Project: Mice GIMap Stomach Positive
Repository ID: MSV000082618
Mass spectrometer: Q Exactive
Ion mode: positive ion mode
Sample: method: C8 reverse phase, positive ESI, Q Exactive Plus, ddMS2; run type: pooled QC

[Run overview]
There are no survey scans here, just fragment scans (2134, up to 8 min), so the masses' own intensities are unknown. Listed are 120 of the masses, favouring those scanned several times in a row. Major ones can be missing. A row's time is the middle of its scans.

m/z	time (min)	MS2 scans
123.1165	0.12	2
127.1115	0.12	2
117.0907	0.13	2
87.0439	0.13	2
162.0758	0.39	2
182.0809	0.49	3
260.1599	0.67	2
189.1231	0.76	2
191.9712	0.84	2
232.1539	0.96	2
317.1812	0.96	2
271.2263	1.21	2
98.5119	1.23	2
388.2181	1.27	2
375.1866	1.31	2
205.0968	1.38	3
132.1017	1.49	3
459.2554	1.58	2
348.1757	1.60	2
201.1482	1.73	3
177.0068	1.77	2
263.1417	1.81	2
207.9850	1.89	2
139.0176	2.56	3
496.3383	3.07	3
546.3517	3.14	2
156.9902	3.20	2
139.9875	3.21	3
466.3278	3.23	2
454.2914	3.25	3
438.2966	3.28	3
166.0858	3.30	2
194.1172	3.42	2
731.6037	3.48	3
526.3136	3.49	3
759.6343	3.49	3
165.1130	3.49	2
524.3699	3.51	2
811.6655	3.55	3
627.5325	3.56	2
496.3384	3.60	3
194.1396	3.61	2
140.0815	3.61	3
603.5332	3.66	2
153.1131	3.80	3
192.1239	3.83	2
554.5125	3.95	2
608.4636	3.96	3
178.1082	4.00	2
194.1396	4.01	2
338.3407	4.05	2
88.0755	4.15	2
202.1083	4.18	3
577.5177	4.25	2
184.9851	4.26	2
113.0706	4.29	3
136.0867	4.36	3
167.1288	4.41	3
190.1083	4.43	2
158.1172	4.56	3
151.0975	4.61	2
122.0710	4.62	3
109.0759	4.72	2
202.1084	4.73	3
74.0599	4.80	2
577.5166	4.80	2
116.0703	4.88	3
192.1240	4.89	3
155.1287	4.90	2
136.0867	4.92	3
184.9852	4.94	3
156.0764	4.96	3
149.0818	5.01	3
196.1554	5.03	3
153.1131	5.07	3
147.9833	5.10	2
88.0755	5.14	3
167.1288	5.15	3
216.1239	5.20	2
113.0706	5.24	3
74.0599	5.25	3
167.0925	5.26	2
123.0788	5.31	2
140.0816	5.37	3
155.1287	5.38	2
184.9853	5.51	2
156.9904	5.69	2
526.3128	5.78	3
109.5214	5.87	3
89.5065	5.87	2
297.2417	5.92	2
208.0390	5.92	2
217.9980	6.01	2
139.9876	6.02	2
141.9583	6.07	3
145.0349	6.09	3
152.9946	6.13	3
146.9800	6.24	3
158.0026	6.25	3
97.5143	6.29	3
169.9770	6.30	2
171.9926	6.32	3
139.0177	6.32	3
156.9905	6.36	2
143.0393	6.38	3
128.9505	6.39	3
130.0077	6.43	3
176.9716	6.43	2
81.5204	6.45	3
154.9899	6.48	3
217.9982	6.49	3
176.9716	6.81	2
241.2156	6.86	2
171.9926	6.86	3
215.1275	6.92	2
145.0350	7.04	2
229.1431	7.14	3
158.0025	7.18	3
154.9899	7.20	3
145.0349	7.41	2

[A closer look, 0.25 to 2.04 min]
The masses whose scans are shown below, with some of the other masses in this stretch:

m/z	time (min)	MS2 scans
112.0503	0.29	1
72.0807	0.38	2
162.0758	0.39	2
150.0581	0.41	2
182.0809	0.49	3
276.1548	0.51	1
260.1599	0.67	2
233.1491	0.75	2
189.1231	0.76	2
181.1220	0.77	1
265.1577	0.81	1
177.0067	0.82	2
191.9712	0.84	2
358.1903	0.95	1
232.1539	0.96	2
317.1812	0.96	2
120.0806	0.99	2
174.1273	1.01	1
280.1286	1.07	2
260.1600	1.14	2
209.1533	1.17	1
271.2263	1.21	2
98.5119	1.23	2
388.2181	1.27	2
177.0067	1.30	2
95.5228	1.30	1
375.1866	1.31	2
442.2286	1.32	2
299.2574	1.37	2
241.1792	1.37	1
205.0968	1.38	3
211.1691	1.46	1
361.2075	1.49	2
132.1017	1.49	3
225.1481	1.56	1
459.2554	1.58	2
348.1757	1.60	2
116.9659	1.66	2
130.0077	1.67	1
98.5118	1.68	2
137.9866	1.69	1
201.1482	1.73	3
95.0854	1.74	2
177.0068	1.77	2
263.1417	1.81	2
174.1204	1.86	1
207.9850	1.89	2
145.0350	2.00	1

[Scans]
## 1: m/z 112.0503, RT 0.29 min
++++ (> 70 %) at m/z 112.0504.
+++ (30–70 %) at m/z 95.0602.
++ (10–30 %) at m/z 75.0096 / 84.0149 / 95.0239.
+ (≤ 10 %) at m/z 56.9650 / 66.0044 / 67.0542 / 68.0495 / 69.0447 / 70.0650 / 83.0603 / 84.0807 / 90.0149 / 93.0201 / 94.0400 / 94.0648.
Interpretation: Ion formula C4H6N3O+; adduct and structure open.

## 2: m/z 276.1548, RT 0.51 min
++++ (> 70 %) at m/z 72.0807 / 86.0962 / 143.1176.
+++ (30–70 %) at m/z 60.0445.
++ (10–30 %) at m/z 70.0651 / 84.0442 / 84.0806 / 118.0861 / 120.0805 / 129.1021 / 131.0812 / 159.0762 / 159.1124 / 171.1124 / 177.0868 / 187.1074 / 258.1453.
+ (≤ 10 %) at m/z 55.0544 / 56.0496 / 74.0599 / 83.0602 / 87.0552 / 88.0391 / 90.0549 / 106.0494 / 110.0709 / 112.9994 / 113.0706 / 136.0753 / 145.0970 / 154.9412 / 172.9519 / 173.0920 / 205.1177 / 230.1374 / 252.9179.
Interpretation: C11H22N3O5+; most likely C11H21N3O5 as [M+H]+. No structure assigned.
Peak formulas, by exact mass: m/z 258.1453 C11H20N3O4+ loss of H2O | m/z 205.1177 C8H17N2O4+ loss of C3H5NO | m/z 187.1074 C8H15N2O3+ loss of C3H7NO2 | m/z 177.0868 C6H13N2O4+ loss of C5H9NO | m/z 173.0920 C7H13N2O3+ | m/z 171.1124 C8H15N2O2+ | m/z 159.1124 C7H15N2O2+ | m/z 159.0762 C6H11N2O3+ | m/z 143.1176 C7H15N2O+ | m/z 136.0753 C8H10NO+ | m/z 131.0812 C5H11N2O2+ | m/z 129.1021 C6H13N2O+ | m/z 120.0805 C8H10N+ | m/z 118.0861 C5H12NO2+ | m/z 110.0709 C5H8N3+ | m/z 106.0494 C3H8NO3+ | m/z 90.0549 C3H8NO2+ | m/z 88.0391 C3H6NO2+ | m/z 86.0962 C5H12N+ | m/z 84.0806 C5H10N+ | m/z 84.0442 C4H6NO+ | m/z 83.0602 C4H7N2+ | m/z 74.0599 C3H8NO+ | m/z 72.0807 C4H10N+ | m/z 70.0651 C4H8N+ | m/z 60.0445 C2H6NO+ | m/z 56.0496 C3H6N+ | m/z 55.0544 C4H7+
Chance of each structure for C11H21N3O5 [M+H]+: Val-Ala-Ser, CC(NC(=O)C(N)C(C)C)C(=O)NC(CO)C(=O)O, p=15% | Val-Ser-Ala, CC(NC(=O)C(CO)NC(=O)C(N)C(C)C)C(=O)O, p=6% | Ser-Ala-Val, CC(NC(=O)C(N)CO)C(=O)NC(C(=O)O)C(C)C, p=4% | not listed, p=75%

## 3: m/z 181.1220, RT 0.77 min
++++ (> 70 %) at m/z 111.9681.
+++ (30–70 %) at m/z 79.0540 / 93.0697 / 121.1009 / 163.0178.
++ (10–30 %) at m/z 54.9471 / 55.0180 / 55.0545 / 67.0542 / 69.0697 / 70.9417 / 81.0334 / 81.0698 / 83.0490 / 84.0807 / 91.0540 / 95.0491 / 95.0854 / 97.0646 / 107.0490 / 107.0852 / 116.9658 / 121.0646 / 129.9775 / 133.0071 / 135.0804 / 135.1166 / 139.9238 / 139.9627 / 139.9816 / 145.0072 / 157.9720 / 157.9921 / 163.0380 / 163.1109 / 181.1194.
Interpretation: Neutral losses: H2O to 163.1109, CH2O2 to 135.1166, C2H6O to 135.0804, C2H4O2 to 121.1009. Low-mass fragments fit 135.1166 C10H15+, 135.0804 C9H11O+, 121.1009 C9H13+, 121.0646 C8H9O+, 107.0852 C8H11+, 107.0490 C7H7O+, 97.0646 C6H9O+, 95.0854 C7H11+, 95.0491 C6H7O+, 93.0697 C7H9+, 91.0540 C7H7+, 83.0490 C5H7O+, 81.0698 C6H9+, 81.0334 C5H5O+, 79.0540 C6H7+, 69.0697 C5H9+, 67.0542 C5H7+, 55.0545 C4H7+, 55.0180 C3H3O+. No formula scored well. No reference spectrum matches.

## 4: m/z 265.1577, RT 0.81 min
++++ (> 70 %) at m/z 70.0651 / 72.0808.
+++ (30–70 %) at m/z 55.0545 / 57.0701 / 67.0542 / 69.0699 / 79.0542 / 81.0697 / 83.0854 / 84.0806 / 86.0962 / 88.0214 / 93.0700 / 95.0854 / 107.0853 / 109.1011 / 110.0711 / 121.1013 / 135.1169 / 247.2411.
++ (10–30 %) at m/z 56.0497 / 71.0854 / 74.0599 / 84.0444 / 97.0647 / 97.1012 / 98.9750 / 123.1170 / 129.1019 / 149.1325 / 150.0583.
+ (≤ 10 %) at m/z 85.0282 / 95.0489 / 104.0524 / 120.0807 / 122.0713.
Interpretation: Low-mass fragments fit 149.1325 C11H17+, 135.1169 C10H15+, 129.1019 C6H13N2O+, 123.1170 C9H15+, 121.1013 C9H13+, 109.1011 C8H13+, 107.0853 C8H11+, 97.1012 C7H13+, 97.0647 C6H9O+, 95.0854 C7H11+, 95.0489 C6H7O+, 93.0700 C7H9+, 86.0962 C5H12N+, 84.0806 C5H10N+, 83.0854 C6H11+, 81.0697 C6H9+, 79.0542 C6H7+, 74.0599 C3H8NO+, 72.0808 C4H10N+, 71.0854 C5H11+, 70.0651 C4H8N+, 69.0699 C5H9+, 67.0542 C5H7+, 57.0701 C4H9+, 56.0497 C3H6N+, 55.0545 C4H7+. No formula scored well. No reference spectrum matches.

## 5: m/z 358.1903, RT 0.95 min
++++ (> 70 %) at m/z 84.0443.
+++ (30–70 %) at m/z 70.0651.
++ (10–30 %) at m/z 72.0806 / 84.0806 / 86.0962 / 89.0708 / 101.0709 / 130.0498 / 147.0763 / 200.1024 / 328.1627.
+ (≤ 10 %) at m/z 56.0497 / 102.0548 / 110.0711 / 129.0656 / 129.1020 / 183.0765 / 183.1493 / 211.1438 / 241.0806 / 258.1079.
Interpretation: Low-mass fragments fit 147.0763 C5H11N2O3+, 130.0498 C5H8NO3+, 129.1020 C6H13N2O+, 129.0656 C5H9N2O2+, 110.0711 C5H8N3+, 102.0548 C4H8NO2+, 101.0709 C4H9N2O+, 89.0708 C3H9N2O+, 86.0962 C5H12N+, 84.0806 C5H10N+, 84.0443 C4H6NO+, 72.0806 C4H10N+, 70.0651 C4H8N+, 56.0497 C3H6N+. Candidate ion formulas, none certain: C15H28N5O3S+, score 0.15. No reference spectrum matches.

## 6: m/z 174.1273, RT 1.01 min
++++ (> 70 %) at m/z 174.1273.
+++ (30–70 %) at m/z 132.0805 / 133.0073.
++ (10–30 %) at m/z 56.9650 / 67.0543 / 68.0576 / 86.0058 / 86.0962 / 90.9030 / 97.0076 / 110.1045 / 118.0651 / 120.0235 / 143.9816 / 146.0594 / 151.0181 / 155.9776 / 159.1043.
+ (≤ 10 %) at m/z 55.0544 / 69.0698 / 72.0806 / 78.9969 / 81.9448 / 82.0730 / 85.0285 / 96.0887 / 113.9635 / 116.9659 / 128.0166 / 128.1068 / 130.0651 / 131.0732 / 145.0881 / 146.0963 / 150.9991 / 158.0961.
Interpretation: Ion formula probably C12H16N+. Some main peaks are unassigned, so the spectrum may be mixed.

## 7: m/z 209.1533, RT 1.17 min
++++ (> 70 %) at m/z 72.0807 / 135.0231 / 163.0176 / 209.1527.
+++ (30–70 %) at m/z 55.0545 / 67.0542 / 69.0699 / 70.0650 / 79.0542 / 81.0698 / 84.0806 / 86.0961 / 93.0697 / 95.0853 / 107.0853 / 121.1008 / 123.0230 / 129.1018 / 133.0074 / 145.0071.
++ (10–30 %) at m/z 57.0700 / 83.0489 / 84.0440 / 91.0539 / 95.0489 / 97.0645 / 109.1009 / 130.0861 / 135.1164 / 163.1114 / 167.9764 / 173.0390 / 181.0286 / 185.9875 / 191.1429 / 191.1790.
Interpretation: Neutral losses: H2O to 191.1429, C2H6O to 163.1114. Low-mass fragments fit 163.1114 C11H15O+, 135.1164 C10H15+, 121.1008 C9H13+, 109.1009 C8H13+, 107.0853 C8H11+, 97.0645 C6H9O+, 95.0853 C7H11+, 95.0489 C6H7O+, 93.0697 C7H9+, 91.0539 C7H7+, 86.0961 C5H12N+, 83.0489 C5H7O+, 81.0698 C6H9+, 79.0542 C6H7+, 72.0807 C4H10N+, 69.0699 C5H9+, 67.0542 C5H7+, 57.0700 C4H9+, 55.0545 C4H7+. No formula scored well. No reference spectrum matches.

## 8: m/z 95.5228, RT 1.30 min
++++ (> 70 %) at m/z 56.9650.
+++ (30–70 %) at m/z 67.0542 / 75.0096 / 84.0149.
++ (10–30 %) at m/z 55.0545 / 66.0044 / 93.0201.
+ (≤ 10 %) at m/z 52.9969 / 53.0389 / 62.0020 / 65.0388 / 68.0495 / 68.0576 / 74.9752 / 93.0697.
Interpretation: No formula scored well. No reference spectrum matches.

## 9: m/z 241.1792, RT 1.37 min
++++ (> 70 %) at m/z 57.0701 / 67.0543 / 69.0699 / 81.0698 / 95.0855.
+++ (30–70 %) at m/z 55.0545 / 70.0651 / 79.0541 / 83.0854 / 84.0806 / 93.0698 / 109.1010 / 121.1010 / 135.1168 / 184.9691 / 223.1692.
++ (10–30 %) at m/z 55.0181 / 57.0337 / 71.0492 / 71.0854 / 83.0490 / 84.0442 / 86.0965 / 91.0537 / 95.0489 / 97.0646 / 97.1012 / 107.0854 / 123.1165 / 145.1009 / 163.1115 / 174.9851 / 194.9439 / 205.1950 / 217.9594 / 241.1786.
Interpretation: Neutral losses: H2O to 223.1692. Low-mass fragments fit 135.1168 C10H15+, 123.1165 C9H15+, 121.1010 C9H13+, 109.1010 C8H13+, 107.0854 C8H11+, 97.1012 C7H13+, 97.0646 C6H9O+, 95.0855 C7H11+, 95.0489 C6H7O+, 93.0698 C7H9+, 83.0854 C6H11+, 83.0490 C5H7O+, 81.0698 C6H9+, 79.0541 C6H7+, 71.0854 C5H11+, 71.0492 C4H7O+, 69.0699 C5H9+, 67.0543 C5H7+, 57.0701 C4H9+, 57.0337 C3H5O+, 55.0545 C4H7+, 55.0181 C3H3O+. No formula scored well. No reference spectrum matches.

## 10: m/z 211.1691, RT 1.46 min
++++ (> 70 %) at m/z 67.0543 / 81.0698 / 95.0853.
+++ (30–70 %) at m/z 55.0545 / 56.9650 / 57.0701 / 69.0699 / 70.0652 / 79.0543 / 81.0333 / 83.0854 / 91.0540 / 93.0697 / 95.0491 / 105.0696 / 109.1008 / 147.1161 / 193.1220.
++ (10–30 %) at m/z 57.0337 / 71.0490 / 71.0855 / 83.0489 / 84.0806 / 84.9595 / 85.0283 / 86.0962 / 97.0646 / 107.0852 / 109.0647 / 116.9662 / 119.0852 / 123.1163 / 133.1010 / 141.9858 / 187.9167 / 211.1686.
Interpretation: Low-mass fragments fit 123.1163 C9H15+, 109.1008 C8H13+, 109.0647 C7H9O+, 107.0852 C8H11+, 97.0646 C6H9O+, 95.0853 C7H11+, 95.0491 C6H7O+, 93.0697 C7H9+, 85.0283 C4H5O2+, 83.0854 C6H11+, 83.0489 C5H7O+, 81.0698 C6H9+, 81.0333 C5H5O+, 79.0543 C6H7+, 71.0855 C5H11+, 71.0490 C4H7O+, 69.0699 C5H9+, 67.0543 C5H7+, 57.0701 C4H9+, 57.0337 C3H5O+, 55.0545 C4H7+. No formula scored well. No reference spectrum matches.

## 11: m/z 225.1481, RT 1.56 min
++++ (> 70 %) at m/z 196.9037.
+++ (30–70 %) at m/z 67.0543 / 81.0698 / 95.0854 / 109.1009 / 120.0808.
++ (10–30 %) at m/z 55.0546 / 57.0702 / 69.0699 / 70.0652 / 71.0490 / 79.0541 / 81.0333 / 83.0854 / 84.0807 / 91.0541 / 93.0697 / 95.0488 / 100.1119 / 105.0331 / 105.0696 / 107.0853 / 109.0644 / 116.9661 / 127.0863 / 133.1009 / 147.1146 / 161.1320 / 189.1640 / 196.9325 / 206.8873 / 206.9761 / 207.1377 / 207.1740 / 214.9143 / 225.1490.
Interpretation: Neutral losses: H2O to 207.1377, CH2O2 + H2O to 161.1320. Low-mass fragments fit 161.1320 C12H17+, 133.1009 C10H13+, 109.1009 C8H13+, 109.0644 C7H9O+, 107.0853 C8H11+, 105.0696 C8H9+, 100.1119 C6H14N+, 95.0854 C7H11+, 95.0488 C6H7O+, 93.0697 C7H9+, 91.0541 C7H7+, 83.0854 C6H11+, 81.0698 C6H9+, 81.0333 C5H5O+, 79.0541 C6H7+, 71.0490 C4H7O+, 69.0699 C5H9+, 67.0543 C5H7+, 57.0702 C4H9+, 55.0546 C4H7+. No formula scored well. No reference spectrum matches.

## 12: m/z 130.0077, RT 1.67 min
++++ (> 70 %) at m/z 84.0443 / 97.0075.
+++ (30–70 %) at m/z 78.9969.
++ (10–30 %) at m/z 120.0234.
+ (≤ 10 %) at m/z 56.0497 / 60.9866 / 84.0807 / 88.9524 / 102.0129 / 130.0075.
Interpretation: Reads as aluminium adduct ion (AlC3H5NO3+).

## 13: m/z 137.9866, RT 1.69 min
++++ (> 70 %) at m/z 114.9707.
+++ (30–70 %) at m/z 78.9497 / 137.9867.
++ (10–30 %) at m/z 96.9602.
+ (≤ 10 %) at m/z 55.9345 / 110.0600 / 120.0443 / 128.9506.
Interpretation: Reads as iron adduct ion (FeC4H6N2+).

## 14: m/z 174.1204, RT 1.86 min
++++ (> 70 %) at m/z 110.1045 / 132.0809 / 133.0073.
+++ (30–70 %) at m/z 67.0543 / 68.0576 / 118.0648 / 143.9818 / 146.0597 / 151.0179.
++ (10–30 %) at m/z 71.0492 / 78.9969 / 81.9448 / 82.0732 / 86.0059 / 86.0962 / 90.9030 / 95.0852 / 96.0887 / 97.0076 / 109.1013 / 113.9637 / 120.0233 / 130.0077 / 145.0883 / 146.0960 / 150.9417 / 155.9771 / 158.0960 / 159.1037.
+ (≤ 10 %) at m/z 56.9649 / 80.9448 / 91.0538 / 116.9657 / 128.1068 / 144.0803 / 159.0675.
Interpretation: Neutral losses: CH2O2 + H2O to 110.1045. No formula scored well. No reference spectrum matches.

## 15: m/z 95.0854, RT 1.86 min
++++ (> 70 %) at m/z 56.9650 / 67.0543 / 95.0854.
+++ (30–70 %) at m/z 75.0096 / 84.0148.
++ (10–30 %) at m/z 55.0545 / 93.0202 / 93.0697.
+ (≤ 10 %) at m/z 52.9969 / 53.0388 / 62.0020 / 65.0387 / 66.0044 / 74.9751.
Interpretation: Ion formula C7H11+; adduct and structure open.

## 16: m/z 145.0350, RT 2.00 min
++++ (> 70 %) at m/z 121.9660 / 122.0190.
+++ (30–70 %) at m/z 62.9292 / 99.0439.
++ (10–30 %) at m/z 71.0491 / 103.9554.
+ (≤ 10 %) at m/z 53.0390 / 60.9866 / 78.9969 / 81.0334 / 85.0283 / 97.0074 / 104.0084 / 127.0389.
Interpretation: Low-mass fragments fit 99.0439 C5H7O2+, 85.0283 C4H5O2+, 71.0491 C4H7O+. No formula scored well. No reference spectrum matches.

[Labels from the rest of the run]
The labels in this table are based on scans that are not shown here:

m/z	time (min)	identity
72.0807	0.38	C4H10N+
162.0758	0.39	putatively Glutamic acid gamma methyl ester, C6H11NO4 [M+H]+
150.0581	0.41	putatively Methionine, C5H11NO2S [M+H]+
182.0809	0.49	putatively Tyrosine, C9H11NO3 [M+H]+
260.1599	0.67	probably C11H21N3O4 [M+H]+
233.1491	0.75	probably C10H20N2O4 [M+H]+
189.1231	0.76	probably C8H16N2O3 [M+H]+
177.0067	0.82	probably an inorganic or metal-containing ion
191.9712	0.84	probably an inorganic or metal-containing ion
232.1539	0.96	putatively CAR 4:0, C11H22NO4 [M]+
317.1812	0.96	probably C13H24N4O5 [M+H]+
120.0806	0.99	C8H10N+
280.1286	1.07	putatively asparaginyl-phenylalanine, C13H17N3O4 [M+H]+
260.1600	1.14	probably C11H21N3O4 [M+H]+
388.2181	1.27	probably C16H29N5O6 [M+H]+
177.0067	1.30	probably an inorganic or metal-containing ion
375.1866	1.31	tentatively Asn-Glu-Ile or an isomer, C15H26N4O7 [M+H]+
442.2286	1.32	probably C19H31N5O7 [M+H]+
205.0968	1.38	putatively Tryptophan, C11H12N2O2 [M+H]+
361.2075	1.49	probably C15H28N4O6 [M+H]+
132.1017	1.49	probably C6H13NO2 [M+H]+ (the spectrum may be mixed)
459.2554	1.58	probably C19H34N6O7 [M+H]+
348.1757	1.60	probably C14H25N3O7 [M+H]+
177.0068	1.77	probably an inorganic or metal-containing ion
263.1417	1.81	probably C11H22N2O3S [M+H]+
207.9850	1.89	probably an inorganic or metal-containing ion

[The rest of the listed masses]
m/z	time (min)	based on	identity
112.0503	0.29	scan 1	probably C4H6N3O+
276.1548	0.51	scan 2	probably C11H21N3O5 [M+H]+
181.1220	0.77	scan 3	unknown
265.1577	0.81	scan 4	unknown
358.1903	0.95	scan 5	unknown
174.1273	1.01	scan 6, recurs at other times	tentatively C12H16N+ (the spectrum may be mixed) (perhaps background, or a peak's tail)
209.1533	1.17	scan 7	unknown
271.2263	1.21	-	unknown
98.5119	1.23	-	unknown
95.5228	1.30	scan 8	unknown
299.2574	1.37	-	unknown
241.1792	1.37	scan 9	unknown
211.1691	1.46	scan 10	unknown
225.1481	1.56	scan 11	unknown
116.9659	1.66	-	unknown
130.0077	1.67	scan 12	probably an aluminium adduct ion
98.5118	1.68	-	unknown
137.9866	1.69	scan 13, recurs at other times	probably an iron adduct ion (perhaps background, or a peak's tail)
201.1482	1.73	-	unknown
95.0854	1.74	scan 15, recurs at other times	probably C7H11+ (perhaps background, or a peak's tail)
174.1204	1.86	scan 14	unknown
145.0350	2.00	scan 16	unknown